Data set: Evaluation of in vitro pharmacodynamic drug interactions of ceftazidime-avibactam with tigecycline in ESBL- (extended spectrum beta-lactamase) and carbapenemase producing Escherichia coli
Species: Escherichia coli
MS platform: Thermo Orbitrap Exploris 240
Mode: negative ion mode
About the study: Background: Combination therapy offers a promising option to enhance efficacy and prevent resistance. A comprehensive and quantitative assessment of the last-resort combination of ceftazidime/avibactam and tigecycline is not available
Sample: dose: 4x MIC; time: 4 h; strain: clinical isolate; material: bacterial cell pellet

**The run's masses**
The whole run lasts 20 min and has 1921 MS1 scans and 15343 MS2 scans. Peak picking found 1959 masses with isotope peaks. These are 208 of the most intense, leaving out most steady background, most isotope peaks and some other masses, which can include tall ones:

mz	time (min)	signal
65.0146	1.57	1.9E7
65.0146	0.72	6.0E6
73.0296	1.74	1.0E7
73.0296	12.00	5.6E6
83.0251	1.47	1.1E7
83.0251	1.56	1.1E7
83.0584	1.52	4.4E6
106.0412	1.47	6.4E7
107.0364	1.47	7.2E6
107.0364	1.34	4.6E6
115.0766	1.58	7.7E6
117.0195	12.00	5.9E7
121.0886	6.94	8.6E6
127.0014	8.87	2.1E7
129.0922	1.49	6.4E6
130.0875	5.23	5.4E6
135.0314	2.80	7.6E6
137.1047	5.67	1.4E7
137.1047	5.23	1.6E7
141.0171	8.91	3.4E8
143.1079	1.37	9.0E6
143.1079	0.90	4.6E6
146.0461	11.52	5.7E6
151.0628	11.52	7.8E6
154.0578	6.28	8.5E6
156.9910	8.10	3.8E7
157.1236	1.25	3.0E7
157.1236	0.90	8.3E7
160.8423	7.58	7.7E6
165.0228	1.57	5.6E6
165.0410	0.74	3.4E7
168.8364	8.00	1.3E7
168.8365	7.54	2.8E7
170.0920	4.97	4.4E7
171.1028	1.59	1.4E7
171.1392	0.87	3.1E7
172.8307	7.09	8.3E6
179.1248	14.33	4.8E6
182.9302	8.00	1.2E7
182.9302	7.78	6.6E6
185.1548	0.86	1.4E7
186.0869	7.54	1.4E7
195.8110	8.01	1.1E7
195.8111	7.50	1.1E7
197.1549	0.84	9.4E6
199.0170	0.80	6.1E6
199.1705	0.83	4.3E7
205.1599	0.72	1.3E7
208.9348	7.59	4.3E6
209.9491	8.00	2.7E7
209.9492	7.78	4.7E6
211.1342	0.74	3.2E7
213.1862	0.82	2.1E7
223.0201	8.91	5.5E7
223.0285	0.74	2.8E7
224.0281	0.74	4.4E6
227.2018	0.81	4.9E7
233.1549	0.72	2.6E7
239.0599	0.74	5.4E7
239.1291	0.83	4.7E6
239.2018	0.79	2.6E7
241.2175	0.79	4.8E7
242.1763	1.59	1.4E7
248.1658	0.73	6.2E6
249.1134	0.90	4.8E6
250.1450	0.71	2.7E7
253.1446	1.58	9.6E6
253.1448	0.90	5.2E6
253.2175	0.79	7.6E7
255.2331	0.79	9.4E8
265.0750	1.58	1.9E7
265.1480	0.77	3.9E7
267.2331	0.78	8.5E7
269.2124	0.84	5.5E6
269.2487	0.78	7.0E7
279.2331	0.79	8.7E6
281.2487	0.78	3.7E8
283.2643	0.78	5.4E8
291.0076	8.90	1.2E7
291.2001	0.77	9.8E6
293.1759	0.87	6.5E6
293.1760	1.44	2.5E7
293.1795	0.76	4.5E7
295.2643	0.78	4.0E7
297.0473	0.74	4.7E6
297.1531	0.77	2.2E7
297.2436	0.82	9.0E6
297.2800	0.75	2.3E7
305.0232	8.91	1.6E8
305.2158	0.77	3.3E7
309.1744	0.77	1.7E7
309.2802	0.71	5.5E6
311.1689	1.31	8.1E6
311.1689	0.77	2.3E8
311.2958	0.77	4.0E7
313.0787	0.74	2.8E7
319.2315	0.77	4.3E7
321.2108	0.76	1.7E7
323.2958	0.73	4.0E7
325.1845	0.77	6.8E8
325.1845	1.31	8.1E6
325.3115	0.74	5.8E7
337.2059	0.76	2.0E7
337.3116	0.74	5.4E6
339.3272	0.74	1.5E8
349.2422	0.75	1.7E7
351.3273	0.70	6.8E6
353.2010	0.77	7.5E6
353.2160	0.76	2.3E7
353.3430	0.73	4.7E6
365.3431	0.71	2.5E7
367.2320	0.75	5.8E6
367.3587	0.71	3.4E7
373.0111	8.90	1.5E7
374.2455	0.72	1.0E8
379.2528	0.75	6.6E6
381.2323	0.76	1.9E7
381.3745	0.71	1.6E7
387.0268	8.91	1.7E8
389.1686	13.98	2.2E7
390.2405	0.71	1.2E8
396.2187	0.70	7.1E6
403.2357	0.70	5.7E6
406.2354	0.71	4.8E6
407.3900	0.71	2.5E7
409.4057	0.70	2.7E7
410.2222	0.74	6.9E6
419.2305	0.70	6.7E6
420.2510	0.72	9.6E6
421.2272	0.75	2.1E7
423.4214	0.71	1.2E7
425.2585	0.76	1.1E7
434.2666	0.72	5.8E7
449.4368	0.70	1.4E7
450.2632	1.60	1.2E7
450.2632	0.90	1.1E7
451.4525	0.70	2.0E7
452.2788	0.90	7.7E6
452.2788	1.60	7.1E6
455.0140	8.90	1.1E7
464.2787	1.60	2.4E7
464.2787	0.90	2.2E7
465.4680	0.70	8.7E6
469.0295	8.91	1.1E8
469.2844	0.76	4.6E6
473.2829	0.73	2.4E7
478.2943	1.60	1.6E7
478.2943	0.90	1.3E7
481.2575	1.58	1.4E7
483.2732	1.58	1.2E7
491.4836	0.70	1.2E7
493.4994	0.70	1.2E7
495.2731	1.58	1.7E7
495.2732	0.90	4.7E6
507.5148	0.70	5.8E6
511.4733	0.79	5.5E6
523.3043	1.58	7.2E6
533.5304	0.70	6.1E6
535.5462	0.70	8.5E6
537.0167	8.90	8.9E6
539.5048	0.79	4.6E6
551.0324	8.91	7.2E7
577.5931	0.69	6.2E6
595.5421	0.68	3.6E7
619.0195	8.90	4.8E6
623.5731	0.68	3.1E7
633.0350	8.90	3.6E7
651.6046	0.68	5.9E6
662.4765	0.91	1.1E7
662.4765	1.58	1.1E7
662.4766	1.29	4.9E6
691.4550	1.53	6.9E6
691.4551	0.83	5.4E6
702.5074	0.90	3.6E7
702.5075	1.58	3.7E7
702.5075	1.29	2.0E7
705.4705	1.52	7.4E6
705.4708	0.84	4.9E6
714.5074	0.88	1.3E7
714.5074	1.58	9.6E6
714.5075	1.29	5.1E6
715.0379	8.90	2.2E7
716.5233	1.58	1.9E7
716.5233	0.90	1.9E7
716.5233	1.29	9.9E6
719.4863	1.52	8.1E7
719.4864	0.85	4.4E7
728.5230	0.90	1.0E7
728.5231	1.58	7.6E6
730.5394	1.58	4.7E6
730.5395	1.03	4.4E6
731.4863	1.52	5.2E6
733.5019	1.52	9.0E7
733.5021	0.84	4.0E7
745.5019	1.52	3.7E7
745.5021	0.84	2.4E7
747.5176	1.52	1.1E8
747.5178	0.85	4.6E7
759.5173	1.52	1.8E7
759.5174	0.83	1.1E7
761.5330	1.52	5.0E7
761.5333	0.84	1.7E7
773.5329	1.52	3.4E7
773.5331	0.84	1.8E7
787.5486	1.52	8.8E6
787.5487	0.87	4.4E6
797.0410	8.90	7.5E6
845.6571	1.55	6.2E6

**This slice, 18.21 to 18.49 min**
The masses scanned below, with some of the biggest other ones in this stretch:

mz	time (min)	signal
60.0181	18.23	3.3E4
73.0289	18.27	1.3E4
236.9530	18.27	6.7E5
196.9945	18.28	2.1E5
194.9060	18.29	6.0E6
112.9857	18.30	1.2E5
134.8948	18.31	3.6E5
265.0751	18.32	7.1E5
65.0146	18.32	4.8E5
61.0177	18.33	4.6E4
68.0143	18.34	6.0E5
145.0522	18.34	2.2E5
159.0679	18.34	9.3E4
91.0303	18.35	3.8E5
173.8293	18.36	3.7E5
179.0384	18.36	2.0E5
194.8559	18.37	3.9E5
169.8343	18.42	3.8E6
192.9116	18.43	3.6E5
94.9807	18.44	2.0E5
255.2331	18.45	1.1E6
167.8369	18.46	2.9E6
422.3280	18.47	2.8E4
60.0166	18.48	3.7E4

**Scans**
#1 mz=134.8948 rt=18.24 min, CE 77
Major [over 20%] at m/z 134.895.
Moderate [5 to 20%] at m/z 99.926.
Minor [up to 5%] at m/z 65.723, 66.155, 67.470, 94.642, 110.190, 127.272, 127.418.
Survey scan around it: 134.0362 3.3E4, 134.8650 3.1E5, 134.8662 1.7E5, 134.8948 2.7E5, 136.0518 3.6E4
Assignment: Likely inorganic or metal-containing ion. This scan alone may not settle the call. The spectrum may be mixed.

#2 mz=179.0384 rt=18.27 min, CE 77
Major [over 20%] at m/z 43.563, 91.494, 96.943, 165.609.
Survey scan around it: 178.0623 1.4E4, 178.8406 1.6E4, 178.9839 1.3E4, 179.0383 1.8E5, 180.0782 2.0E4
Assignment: Tentative composition C6H11O4S-. This scan alone may not settle the call. Much of the strong signal is not assigned to this ion.

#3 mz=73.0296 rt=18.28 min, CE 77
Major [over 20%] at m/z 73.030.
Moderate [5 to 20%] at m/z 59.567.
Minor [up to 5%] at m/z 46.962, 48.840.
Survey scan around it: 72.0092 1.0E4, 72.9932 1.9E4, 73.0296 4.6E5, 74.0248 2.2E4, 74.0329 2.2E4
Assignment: Ion formula C3H5O2-; adduct and structure open. This scan alone may not settle the call.

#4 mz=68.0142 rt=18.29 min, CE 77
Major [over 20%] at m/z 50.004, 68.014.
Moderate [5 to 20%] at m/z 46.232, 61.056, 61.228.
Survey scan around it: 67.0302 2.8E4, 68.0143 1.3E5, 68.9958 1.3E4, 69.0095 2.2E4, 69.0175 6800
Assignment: Ion C3H2NO-, likely [M-H]- of C3H3NO; structure open. This scan alone may not settle the call.
Assigned peaks:
50.004 = C3N- (H2O lost)
68.014 = precursor

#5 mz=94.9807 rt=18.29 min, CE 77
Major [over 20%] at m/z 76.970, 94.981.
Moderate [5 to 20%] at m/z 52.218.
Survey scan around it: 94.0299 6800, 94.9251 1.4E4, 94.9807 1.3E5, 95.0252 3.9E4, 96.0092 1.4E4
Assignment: Ion formula CH3O3S-; adduct and structure open. This scan alone may not settle the call.
Assigned peaks:
76.970 = CHO2S- (H2O lost)
94.981 = precursor
Structure candidates for CH4O3S [M-H]-, most likely first:
26% Methanesulfonic acid, CS(=O)(=O)O
6% C=S(=O)(O)O
3% hydroxymethanesulfinic acid, O=S(O)CO
65% none of these

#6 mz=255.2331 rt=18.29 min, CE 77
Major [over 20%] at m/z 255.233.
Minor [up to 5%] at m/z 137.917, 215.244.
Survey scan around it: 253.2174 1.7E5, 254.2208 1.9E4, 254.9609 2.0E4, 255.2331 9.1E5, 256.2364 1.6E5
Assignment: Tentative composition C16H31O2-. This scan alone may not settle the call.

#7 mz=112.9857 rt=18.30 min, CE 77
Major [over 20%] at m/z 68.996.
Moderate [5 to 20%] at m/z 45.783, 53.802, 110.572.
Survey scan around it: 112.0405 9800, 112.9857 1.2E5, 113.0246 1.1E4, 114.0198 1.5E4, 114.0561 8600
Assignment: Likely Trifluoroacetic acid, O=C(O)C(F)(F)F (C2HF3O2, [M-H]-). This scan alone may not settle the call.
Assigned peaks:
68.996 = CF3- (CO2 lost)
Structure candidates for C2HF3O2 [M-H]-, most likely first:
77% Trifluoroacetic acid, O=C(O)C(F)(F)F
23% none of these

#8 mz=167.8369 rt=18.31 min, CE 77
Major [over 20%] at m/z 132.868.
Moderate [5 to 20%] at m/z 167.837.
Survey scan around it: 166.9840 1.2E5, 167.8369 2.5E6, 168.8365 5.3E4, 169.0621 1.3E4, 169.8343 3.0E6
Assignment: Likely inorganic or metal-containing ion. This scan alone may not settle the call.

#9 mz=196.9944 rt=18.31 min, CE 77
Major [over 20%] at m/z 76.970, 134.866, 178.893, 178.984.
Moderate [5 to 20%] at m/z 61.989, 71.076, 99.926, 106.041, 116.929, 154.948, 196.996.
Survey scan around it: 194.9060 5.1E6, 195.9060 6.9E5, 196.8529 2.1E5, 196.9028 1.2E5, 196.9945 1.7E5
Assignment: Likely inorganic or metal-containing ion. The spectrum may be mixed.

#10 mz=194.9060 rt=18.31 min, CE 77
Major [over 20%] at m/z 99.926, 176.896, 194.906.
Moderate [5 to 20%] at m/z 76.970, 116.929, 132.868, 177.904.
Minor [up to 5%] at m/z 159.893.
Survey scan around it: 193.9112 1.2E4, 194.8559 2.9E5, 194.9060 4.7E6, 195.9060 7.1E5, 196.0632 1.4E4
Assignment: Likely inorganic or metal-containing ion.

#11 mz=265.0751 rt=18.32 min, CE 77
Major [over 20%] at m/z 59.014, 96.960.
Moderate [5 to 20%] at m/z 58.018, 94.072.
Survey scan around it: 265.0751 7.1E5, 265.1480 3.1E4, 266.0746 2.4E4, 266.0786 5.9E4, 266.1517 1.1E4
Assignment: Tentative composition C10H17O6S-.
Assigned peaks:
59.014 = C2H3O2-
96.960 = HO4S- (C10H16O2 lost)

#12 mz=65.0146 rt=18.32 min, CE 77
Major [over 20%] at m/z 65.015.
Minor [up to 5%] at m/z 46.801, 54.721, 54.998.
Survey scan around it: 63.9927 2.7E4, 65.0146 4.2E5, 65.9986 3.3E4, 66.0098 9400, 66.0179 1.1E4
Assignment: Ion formula C3HN2-; adduct and structure open. This scan alone may not settle the call.

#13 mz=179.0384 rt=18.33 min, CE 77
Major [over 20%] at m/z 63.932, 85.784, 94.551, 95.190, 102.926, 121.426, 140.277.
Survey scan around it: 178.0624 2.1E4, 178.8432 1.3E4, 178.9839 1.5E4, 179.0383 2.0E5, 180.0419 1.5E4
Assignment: Tentative composition C6H11O4S-. This scan alone may not settle the call. Much of the strong signal is not assigned to this ion.

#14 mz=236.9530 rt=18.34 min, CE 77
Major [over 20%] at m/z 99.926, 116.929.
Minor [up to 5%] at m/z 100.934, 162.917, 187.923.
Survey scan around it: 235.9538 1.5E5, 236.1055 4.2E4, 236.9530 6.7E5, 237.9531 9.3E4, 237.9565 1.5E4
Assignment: Likely inorganic or metal-containing ion. This scan alone may not settle the call.

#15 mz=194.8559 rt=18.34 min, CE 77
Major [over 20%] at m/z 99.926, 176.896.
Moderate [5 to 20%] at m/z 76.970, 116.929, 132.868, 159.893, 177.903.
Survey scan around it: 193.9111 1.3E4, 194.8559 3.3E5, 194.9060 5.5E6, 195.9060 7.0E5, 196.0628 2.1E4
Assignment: Likely inorganic or metal-containing ion. The spectrum may be mixed.

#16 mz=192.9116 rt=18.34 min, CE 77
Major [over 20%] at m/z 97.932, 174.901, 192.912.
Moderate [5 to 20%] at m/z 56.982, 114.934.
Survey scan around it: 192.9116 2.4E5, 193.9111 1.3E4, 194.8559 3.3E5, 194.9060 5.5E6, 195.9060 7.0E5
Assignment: Likely inorganic or metal-containing ion. This scan alone may not settle the call.

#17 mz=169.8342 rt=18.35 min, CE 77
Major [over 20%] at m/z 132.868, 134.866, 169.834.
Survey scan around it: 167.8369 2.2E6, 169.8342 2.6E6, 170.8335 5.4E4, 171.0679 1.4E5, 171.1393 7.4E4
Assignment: Likely inorganic or metal-containing ion. This scan alone may not settle the call.

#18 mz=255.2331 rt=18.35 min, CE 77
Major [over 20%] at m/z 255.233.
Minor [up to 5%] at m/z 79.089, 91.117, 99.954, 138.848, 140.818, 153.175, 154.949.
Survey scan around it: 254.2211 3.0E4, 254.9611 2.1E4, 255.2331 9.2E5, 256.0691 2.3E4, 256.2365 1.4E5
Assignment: Tentative composition C16H31O2-.

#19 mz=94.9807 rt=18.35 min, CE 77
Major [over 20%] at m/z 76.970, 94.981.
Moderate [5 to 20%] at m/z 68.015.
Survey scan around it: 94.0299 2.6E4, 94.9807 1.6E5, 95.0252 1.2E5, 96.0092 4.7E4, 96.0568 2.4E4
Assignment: Ion formula CH3O3S-; adduct and structure open. This scan alone may not settle the call.
Assigned peaks:
76.970 = CHO2S- (H2O lost)
94.981 = precursor
Structure candidates for CH4O3S [M-H]-, most likely first:
26% Methanesulfonic acid, CS(=O)(=O)O
6% C=S(=O)(O)O
3% hydroxymethanesulfinic acid, O=S(O)CO
65% none of these

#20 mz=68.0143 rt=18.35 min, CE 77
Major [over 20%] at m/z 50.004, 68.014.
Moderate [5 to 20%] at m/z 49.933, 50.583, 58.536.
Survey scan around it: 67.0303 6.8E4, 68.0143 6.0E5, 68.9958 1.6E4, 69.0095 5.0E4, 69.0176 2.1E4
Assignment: Ion C3H2NO-, likely [M-H]- of C3H3NO; structure open. This scan alone may not settle the call.
Assigned peaks:
50.004 = C3N- (H2O lost)
68.014 = precursor
Structure candidates for C3H3NO [M-H]-, most likely first:
4% 2-aminocycloprop-2-en-1-one, Nc1cc1=O
4% Propiolamide, C#CC(N)=O
3% Acetyl cyanide, CC(=O)C#N
89% none of these

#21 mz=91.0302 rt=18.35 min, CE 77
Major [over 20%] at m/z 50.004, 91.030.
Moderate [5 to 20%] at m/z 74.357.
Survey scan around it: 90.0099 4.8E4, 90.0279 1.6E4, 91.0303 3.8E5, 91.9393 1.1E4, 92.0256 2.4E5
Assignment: Ion C5H3N2-, likely [M-H]- of C5H4N2; structure open. This scan alone may not settle the call.
Assigned peaks:
50.004 = C3N- (C2H3N lost)
91.030 = precursor
Structure candidates for C5H4N2 [M-H]-, most likely first:
34% Pyrrole-2-carbonitrile, N#Cc1ccc[nH]1
7% 1H-pyrrole-3-carbonitrile, N#Cc1cc[nH]c1
3% pent-2-enedinitrile, N#CC=CCC#N
56% none of these

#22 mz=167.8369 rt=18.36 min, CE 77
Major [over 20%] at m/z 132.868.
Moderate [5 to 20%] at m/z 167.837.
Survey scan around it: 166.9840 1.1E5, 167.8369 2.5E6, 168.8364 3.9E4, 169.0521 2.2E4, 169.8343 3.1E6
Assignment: Likely inorganic or metal-containing ion. This scan alone may not settle the call.

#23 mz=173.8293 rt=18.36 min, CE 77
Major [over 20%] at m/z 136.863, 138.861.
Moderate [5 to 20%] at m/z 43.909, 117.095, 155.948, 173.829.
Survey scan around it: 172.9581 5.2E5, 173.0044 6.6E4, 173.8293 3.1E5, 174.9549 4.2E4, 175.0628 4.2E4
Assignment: Likely inorganic or metal-containing ion.

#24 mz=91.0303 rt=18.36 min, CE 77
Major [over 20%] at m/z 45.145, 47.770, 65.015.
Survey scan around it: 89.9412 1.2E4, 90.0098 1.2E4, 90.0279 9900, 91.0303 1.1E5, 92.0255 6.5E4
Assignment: Ion C5H3N2-, likely [M-H]- of C5H4N2; structure open. This scan alone may not settle the call.
Assigned peaks:
65.015 = C3HN2- (C2H2 lost)
Structure candidates for C5H4N2 [M-H]-, most likely first:
36% Pyrrole-2-carbonitrile, N#Cc1ccc[nH]1
5% 1H-pyrrole-3-carbonitrile, N#Cc1cc[nH]c1
59% none of these

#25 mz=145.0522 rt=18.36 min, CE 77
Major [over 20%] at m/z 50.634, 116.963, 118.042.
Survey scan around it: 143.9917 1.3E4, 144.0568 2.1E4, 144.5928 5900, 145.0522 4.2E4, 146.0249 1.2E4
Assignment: Ion C7H5N4-, likely [M-H]- of C7H6N4; structure open. This scan alone may not settle the call.
Assigned peaks:
118.042 = C6H4N3- (HCN lost)

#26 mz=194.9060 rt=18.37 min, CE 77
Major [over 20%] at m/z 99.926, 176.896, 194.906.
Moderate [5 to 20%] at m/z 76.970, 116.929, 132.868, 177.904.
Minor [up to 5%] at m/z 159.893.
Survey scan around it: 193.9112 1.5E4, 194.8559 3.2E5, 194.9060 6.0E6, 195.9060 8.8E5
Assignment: Likely inorganic or metal-containing ion.

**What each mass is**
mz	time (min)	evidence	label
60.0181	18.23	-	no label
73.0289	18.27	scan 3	probably C3H5O2-
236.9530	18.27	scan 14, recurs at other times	probably an inorganic or metal-containing ion (perhaps background, or a peak's tail)
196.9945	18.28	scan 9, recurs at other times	probably an inorganic or metal-containing ion (perhaps background, or a peak's tail)
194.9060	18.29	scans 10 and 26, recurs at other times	probably an inorganic or metal-containing ion (perhaps background, or a peak's tail)
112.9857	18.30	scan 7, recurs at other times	likely Trifluoroacetic acid, C2HF3O2 [M-H]-, usually a lab contaminant (perhaps background, or a peak's tail)
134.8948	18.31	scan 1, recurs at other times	probably an inorganic or metal-containing ion (perhaps background, or a peak's tail)
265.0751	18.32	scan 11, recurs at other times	tentatively C10H17O6S- (perhaps background, or a peak's tail)
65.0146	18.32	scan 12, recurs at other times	probably C3HN2- (perhaps background, or a peak's tail)
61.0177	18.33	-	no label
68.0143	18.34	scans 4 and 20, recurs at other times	probably C3H3NO [M-H]- (perhaps background, or a peak's tail)
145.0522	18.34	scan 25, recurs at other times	probably C7H6N4 [M-H]- (perhaps background, or a peak's tail)
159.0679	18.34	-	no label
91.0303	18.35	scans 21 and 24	probably C5H4N2 [M-H]-
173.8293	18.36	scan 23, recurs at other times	probably an inorganic or metal-containing ion (perhaps background, or a peak's tail)
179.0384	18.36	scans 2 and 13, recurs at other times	tentatively C6H11O4S- (the spectrum may be mixed) (perhaps background, or a peak's tail)
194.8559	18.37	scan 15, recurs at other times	probably an inorganic or metal-containing ion (perhaps background, or a peak's tail)
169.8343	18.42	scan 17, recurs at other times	probably an inorganic or metal-containing ion (perhaps background, or a peak's tail)
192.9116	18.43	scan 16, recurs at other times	probably an inorganic or metal-containing ion (perhaps background, or a peak's tail)
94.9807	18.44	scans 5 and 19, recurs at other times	probably CH3O3S- (perhaps background, or a peak's tail)
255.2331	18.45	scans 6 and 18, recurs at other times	tentatively C16H31O2- (perhaps background, or a peak's tail)
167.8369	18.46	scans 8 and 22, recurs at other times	probably an inorganic or metal-containing ion (perhaps background, or a peak's tail)
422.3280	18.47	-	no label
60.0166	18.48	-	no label